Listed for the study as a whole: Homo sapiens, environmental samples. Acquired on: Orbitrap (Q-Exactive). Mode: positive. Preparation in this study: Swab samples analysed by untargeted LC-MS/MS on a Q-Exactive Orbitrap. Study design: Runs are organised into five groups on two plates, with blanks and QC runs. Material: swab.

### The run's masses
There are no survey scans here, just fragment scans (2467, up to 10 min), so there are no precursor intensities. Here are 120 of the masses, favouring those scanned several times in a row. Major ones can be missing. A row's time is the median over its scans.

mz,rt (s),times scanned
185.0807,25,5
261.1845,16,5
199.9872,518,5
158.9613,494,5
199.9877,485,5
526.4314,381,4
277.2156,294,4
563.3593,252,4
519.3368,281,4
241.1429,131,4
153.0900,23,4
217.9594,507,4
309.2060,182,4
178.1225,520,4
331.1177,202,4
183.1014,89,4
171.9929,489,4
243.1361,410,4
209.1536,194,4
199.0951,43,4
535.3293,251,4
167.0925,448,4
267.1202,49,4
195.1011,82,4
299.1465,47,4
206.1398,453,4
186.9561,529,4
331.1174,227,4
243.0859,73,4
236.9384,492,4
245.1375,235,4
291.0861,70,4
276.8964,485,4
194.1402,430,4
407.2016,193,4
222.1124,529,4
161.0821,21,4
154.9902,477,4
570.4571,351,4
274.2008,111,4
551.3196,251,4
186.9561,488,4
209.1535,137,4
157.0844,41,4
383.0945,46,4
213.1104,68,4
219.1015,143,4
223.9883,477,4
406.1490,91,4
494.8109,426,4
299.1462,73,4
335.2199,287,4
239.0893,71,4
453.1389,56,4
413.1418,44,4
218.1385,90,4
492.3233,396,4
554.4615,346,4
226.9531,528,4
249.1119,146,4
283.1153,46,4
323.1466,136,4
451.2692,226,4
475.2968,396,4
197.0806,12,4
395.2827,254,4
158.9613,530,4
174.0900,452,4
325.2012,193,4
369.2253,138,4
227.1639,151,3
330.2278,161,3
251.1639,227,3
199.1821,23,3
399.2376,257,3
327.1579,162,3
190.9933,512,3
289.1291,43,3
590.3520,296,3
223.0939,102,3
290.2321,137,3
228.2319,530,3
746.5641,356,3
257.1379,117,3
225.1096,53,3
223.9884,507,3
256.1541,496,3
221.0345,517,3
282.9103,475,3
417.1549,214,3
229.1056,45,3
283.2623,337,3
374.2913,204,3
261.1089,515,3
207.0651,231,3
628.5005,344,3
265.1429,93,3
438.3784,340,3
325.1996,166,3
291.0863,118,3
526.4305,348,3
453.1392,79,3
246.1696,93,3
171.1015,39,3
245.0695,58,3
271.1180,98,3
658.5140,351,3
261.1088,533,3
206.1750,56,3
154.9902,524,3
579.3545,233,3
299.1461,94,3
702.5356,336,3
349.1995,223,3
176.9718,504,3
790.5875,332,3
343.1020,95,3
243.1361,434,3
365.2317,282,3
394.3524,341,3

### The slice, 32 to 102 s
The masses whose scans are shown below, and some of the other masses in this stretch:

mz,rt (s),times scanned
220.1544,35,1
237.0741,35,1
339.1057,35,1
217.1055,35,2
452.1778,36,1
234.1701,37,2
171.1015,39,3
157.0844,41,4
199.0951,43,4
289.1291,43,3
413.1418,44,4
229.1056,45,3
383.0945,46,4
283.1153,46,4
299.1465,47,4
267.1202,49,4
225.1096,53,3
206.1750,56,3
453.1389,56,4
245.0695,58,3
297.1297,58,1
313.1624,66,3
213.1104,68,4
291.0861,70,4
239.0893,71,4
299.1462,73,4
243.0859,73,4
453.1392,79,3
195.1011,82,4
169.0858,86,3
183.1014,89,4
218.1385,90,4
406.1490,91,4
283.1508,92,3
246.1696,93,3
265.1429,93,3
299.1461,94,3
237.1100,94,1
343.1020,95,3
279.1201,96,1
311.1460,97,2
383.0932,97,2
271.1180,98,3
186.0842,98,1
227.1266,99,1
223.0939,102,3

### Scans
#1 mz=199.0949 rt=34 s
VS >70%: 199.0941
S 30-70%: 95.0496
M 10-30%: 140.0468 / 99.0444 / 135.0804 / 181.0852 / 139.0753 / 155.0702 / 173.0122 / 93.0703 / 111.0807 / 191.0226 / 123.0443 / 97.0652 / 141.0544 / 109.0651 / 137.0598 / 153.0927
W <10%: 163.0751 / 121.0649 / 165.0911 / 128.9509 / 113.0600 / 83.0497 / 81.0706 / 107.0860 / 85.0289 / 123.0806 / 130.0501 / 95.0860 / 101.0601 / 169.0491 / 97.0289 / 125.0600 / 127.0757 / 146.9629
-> Precursor loses H2O to 181.0852, 2 H2O to 163.0751. Fragments with one fitting formula: 130.0501 C5H8NO3+, 127.0757 C7H11O2+, 125.0600 C7H9O2+, 123.0443 C7H7O2+, 121.0649 C8H9O+, 113.0600 C6H9O2+, 111.0807 C7H11O+, 109.0651 C7H9O+, 101.0601 C5H9O2+, 99.0444 C5H7O2+. Formula: undetermined. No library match.

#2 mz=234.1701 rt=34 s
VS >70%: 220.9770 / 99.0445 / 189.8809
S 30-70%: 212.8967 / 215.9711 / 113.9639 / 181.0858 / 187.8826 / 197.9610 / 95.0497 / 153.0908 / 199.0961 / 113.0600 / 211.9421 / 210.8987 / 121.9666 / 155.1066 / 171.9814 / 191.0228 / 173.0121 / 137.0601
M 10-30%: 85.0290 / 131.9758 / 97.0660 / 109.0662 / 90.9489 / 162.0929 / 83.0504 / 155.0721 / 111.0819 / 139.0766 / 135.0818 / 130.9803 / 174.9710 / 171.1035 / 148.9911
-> Likely formula C11H20O4 ([M+NH4]+, ion C11H24NO4+). Some main peaks are unassigned, so the spectrum may be mixed.

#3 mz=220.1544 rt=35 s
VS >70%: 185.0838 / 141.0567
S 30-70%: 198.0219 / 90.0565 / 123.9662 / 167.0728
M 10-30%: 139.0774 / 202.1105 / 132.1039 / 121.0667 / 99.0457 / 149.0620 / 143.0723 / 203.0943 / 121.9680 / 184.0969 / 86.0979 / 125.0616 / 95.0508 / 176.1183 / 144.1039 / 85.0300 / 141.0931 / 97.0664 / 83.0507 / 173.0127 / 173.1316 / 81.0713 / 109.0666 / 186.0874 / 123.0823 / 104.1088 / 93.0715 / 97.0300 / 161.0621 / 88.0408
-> Ion formula probably C10H22NO4+. A better scan would help confirm this. Some main peaks are unassigned, so the spectrum may be mixed.

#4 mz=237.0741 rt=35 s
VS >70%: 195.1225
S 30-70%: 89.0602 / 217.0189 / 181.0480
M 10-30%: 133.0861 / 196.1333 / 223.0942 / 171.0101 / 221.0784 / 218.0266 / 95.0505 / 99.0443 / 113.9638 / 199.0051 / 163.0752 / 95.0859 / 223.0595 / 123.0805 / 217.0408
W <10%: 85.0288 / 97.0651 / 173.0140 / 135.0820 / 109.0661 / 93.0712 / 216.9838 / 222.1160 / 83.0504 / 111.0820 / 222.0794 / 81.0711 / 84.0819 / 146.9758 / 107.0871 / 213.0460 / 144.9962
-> Ion formula probably C10H14NaO5+. Another ion of the same compound would help confirm this. Some main peaks are unassigned, so the spectrum may be mixed.

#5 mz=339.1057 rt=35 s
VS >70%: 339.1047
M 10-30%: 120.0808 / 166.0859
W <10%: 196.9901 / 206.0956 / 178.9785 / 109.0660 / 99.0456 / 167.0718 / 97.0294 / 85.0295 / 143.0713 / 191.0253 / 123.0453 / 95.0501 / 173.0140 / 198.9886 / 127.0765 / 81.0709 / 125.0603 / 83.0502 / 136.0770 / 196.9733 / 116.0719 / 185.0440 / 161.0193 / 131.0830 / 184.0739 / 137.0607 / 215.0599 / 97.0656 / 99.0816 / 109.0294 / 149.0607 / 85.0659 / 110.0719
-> Fragments with one fitting formula: 125.0603 C7H9O2+, 120.0808 C8H10N+, 97.0656 C6H9O+. Often a marker: 120.0808 (phenylalanine immonium); isomers are possible. Formula: undetermined. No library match.

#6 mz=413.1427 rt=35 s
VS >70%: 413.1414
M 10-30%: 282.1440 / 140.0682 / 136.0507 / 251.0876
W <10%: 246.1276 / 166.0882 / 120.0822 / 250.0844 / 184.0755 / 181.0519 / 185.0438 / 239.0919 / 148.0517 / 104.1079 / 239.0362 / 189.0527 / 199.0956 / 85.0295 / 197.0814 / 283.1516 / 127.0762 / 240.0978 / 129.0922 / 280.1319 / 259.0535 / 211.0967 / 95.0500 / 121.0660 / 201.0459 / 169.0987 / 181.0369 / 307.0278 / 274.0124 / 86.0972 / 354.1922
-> Fragments with one fitting formula: 127.0762 C7H11O2+, 95.0500 C6H7O+, 86.0972 C5H12N+. Formula: undetermined. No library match.

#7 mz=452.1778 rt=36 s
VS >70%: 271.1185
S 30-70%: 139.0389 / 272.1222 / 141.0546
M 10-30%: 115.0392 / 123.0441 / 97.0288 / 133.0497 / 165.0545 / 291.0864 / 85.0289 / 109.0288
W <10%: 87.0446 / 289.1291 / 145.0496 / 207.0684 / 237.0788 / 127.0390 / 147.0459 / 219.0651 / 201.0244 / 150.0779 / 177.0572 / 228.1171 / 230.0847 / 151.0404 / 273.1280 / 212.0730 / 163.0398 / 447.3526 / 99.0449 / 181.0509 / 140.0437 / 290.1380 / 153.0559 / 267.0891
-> Tentatively COc1cc(OC2OC(COC3OCC(O)(CO)C3O)C(O)C(O)C2O)ccc1O or a related isomer (C18H26O12, [M+NH4]+). Confidence 0.51.
Peaks:
291.0864: C15H15O6+
289.1291: C13H21O7+
271.1185: C13H19O6+
219.0651: C12H11O4+
165.0545: C9H9O3+
145.0496: C6H9O4+
141.0546: C7H9O3+
139.0389: C7H7O3+
133.0497: C5H9O4+
127.0390: C6H7O3+
123.0441: C7H7O2+
115.0392: C5H7O3+
109.0288: C6H5O2+
97.0288: C5H5O2+
87.0446: C4H7O2+
85.0289: C4H5O2+

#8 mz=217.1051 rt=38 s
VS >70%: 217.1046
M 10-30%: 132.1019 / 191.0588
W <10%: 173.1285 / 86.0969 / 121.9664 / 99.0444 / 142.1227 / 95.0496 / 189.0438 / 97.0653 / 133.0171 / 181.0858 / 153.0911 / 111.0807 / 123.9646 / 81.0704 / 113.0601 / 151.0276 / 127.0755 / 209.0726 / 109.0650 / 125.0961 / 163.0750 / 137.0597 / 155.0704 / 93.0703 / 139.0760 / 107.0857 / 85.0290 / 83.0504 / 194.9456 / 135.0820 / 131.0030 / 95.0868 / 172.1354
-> Fragments with one fitting formula: 107.0857 C8H11+, 93.0703 C7H9+, 86.0969 C5H12N+, 81.0704 C6H9+. Often a marker: 86.0969 (leucine or isoleucine immonium); isomers are possible. Formula: undetermined. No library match.

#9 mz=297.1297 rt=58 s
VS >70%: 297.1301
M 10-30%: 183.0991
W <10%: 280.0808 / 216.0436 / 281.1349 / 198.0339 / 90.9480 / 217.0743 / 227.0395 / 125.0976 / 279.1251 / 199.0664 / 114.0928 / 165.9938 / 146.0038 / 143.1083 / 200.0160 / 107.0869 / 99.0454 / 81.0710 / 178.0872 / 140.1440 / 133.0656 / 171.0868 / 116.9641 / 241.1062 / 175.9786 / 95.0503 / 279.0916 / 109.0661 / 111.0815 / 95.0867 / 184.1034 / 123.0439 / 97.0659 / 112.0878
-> Formula: undetermined. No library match.

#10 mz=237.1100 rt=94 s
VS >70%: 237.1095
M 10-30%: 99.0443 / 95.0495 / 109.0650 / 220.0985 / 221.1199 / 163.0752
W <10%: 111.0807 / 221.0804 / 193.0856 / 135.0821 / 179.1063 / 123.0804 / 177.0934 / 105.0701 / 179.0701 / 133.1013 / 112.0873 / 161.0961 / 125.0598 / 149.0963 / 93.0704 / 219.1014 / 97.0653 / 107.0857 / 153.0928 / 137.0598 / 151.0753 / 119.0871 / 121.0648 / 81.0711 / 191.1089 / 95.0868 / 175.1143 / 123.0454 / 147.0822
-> Ion formula probably C11H18NaO4+. A better scan would help confirm this.

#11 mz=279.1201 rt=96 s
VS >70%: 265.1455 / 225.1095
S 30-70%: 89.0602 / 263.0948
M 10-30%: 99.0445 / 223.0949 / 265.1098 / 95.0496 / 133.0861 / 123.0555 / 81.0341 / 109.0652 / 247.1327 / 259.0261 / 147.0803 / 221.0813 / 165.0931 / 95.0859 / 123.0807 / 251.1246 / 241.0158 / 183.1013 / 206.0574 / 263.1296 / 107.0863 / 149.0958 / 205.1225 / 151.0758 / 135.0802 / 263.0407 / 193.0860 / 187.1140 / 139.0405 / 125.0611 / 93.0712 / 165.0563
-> Ion formula probably C13H20NaO5+. Another ion of the same compound would help confirm this. Confidence 0.89.
Peaks:
251.1246: C12H20NaO4+ (CO lost)
225.1095: C10H18NaO4+ (C3H2O lost)
223.0949: C10H16NaO4+ (C3H4O lost)
205.1225: C13H17O2+
193.0860: C11H13O3+
183.1013: C10H15O3+ (C3H5NaO2 lost)
151.0758: C9H11O2+
147.0803: C10H11O+
109.0652: C7H9O+
107.0863: C8H11+
99.0445: C5H7O2+
95.0859: C7H11+
95.0496: C6H7O+
89.0602: C4H9O2+
81.0341: C5H5O+

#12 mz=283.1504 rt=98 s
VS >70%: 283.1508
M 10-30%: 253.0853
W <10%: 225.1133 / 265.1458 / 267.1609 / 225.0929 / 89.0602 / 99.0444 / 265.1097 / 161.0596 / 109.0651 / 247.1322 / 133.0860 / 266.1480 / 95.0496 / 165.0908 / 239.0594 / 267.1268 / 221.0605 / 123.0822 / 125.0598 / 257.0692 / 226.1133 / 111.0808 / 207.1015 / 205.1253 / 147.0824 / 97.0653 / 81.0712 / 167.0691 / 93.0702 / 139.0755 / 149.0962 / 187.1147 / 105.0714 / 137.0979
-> Ion formula probably C13H24NaO5+. A better scan would help confirm this.

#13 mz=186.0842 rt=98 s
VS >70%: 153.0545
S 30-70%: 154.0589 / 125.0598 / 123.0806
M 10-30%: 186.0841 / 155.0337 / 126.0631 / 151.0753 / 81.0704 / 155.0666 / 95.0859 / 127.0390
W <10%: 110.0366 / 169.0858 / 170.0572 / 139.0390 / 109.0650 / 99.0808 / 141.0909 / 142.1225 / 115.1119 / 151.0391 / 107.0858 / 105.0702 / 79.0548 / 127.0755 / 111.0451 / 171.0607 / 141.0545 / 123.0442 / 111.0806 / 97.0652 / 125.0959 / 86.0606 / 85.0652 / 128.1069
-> Likely formula C9H12O4 ([M+H]+, ion C9H13O4+). What was isolated is the M+1 isotope of that ion. Confidence 0.92.

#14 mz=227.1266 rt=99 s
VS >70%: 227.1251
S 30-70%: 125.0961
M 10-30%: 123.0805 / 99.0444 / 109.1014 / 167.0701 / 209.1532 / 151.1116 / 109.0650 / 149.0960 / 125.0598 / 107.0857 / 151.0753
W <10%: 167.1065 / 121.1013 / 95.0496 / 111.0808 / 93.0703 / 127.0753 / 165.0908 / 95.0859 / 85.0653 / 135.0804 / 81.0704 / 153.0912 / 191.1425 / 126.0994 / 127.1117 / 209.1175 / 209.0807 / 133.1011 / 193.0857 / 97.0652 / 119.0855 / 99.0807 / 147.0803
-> Precursor loses H2O to 209.1175, C2H4O2 to 167.1065. Tentative formulas, best first: C12H19O4+, score 0.79. If C12H19O4+: peaks explained: 209.1175 C12H17O3+, 193.0857 C11H13O3+, 167.1065 C10H15O2+, 167.0701 C9H11O3+, 165.0908 C10H13O2+, 151.1116 C10H15O+, 151.0753 C9H11O2+, 147.0803 C10H11O+, 127.1117 C8H15O+, 127.0753 C7H11O2+, 125.0598 C7H9O2+, 119.0855 C9H11+, 111.0808 C7H11O+, 109.1014 C8H13+, 109.0650 C7H9O+, 107.0857 C8H11+, 99.0807 C6H11O+, 99.0444 C5H7O2+, 97.0652 C6H9O+, 95.0859 C7H11+, 95.0496 C6H7O+, 93.0703 C7H9+, 85.0653 C5H9O+, 81.0704 C6H9+. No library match.

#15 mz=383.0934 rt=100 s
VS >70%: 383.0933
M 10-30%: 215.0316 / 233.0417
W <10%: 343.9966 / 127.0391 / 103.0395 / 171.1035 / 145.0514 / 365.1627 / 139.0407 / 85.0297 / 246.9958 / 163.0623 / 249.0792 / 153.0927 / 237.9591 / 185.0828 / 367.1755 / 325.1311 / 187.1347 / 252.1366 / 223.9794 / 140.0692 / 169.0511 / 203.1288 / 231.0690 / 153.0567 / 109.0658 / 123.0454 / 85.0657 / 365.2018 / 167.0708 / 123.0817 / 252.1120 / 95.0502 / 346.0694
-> Fragments with one fitting formula: 169.0511 C9H5N4+, 127.0391 C6H7O3+, 103.0395 C4H7O3+. Formula: undetermined. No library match.

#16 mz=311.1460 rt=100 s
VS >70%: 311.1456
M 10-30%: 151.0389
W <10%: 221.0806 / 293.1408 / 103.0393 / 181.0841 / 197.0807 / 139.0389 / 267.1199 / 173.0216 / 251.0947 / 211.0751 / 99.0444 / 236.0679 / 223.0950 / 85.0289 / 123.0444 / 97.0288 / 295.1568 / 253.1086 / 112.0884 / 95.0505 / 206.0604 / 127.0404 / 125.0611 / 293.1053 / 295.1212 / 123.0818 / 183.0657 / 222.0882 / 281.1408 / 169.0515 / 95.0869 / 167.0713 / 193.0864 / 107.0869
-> Likely formula C14H24O6 ([M+Na]+, ion C14H24NaO6+). Confidence 0.79.
Peaks:
311.1456: C14H24NaO6+ (precursor)
267.1199: C12H20NaO5+ (C2H4O lost)
223.0950: C10H16NaO4+ (C4H8O2 lost)
197.0807: C10H13O4+
193.0864: C11H13O3+
183.0657: C9H11O4+
181.0841: C8H14NaO3+
167.0713: C9H11O3+
151.0389: C8H7O3+
139.0389: C7H7O3+
123.0444: C7H7O2+
103.0393: C4H7O3+
99.0444: C5H7O2+
97.0288: C5H5O2+
85.0289: C4H5O2+

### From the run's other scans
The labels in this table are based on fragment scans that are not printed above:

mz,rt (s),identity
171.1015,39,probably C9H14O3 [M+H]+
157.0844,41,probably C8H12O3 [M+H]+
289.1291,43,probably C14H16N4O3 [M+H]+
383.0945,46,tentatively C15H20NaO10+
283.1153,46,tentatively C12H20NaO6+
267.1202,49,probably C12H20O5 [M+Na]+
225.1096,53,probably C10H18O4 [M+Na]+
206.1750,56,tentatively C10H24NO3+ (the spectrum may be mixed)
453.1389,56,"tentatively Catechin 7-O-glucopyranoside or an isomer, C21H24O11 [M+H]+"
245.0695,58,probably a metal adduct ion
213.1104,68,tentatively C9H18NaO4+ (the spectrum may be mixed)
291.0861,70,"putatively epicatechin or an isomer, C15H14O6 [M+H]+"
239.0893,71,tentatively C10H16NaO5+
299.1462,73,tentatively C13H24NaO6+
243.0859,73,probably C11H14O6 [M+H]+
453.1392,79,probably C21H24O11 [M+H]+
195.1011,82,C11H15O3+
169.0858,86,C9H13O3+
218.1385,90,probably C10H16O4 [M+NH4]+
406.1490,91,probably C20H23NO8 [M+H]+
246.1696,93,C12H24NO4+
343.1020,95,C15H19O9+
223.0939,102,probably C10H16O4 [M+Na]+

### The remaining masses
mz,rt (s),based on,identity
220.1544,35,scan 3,tentatively C10H22NO4+ (the spectrum may be mixed)
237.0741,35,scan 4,tentatively C10H14NaO5+ (the spectrum may be mixed)
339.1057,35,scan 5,unknown
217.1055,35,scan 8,unknown
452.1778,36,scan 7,"tentatively COc1cc(OC2OC(COC3OCC(O)(CO)C3O)C(O)C(O)C2O)ccc1O or an isomer, C18H26O12 [M+NH4]+"
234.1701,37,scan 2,probably C11H20O4 [M+NH4]+ (the spectrum may be mixed)
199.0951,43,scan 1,unknown
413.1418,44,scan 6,unknown
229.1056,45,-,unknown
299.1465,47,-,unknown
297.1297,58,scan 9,unknown
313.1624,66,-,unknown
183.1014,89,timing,probably [M+H-H2O]+ of the molecule that gives 218.1385 (C10H16O4)
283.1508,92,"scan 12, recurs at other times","tentatively C13H24NaO5+ (perhaps background, or a peak's tail)"
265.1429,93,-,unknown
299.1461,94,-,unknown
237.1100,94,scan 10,tentatively C11H18NaO4+
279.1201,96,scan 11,tentatively C13H20NaO5+
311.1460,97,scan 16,probably C14H24O6 [M+Na]+
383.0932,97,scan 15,unknown
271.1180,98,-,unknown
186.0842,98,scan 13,perhaps an isotope peak of C9H13O4+
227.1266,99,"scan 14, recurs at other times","unknown (perhaps background, or a peak's tail)"

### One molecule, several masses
- At 90 s, 2 masses probably come from one molecule, C10H16O4: 218.1385 [M+NH4]+ and 183.1014 [M+H-H2O]+.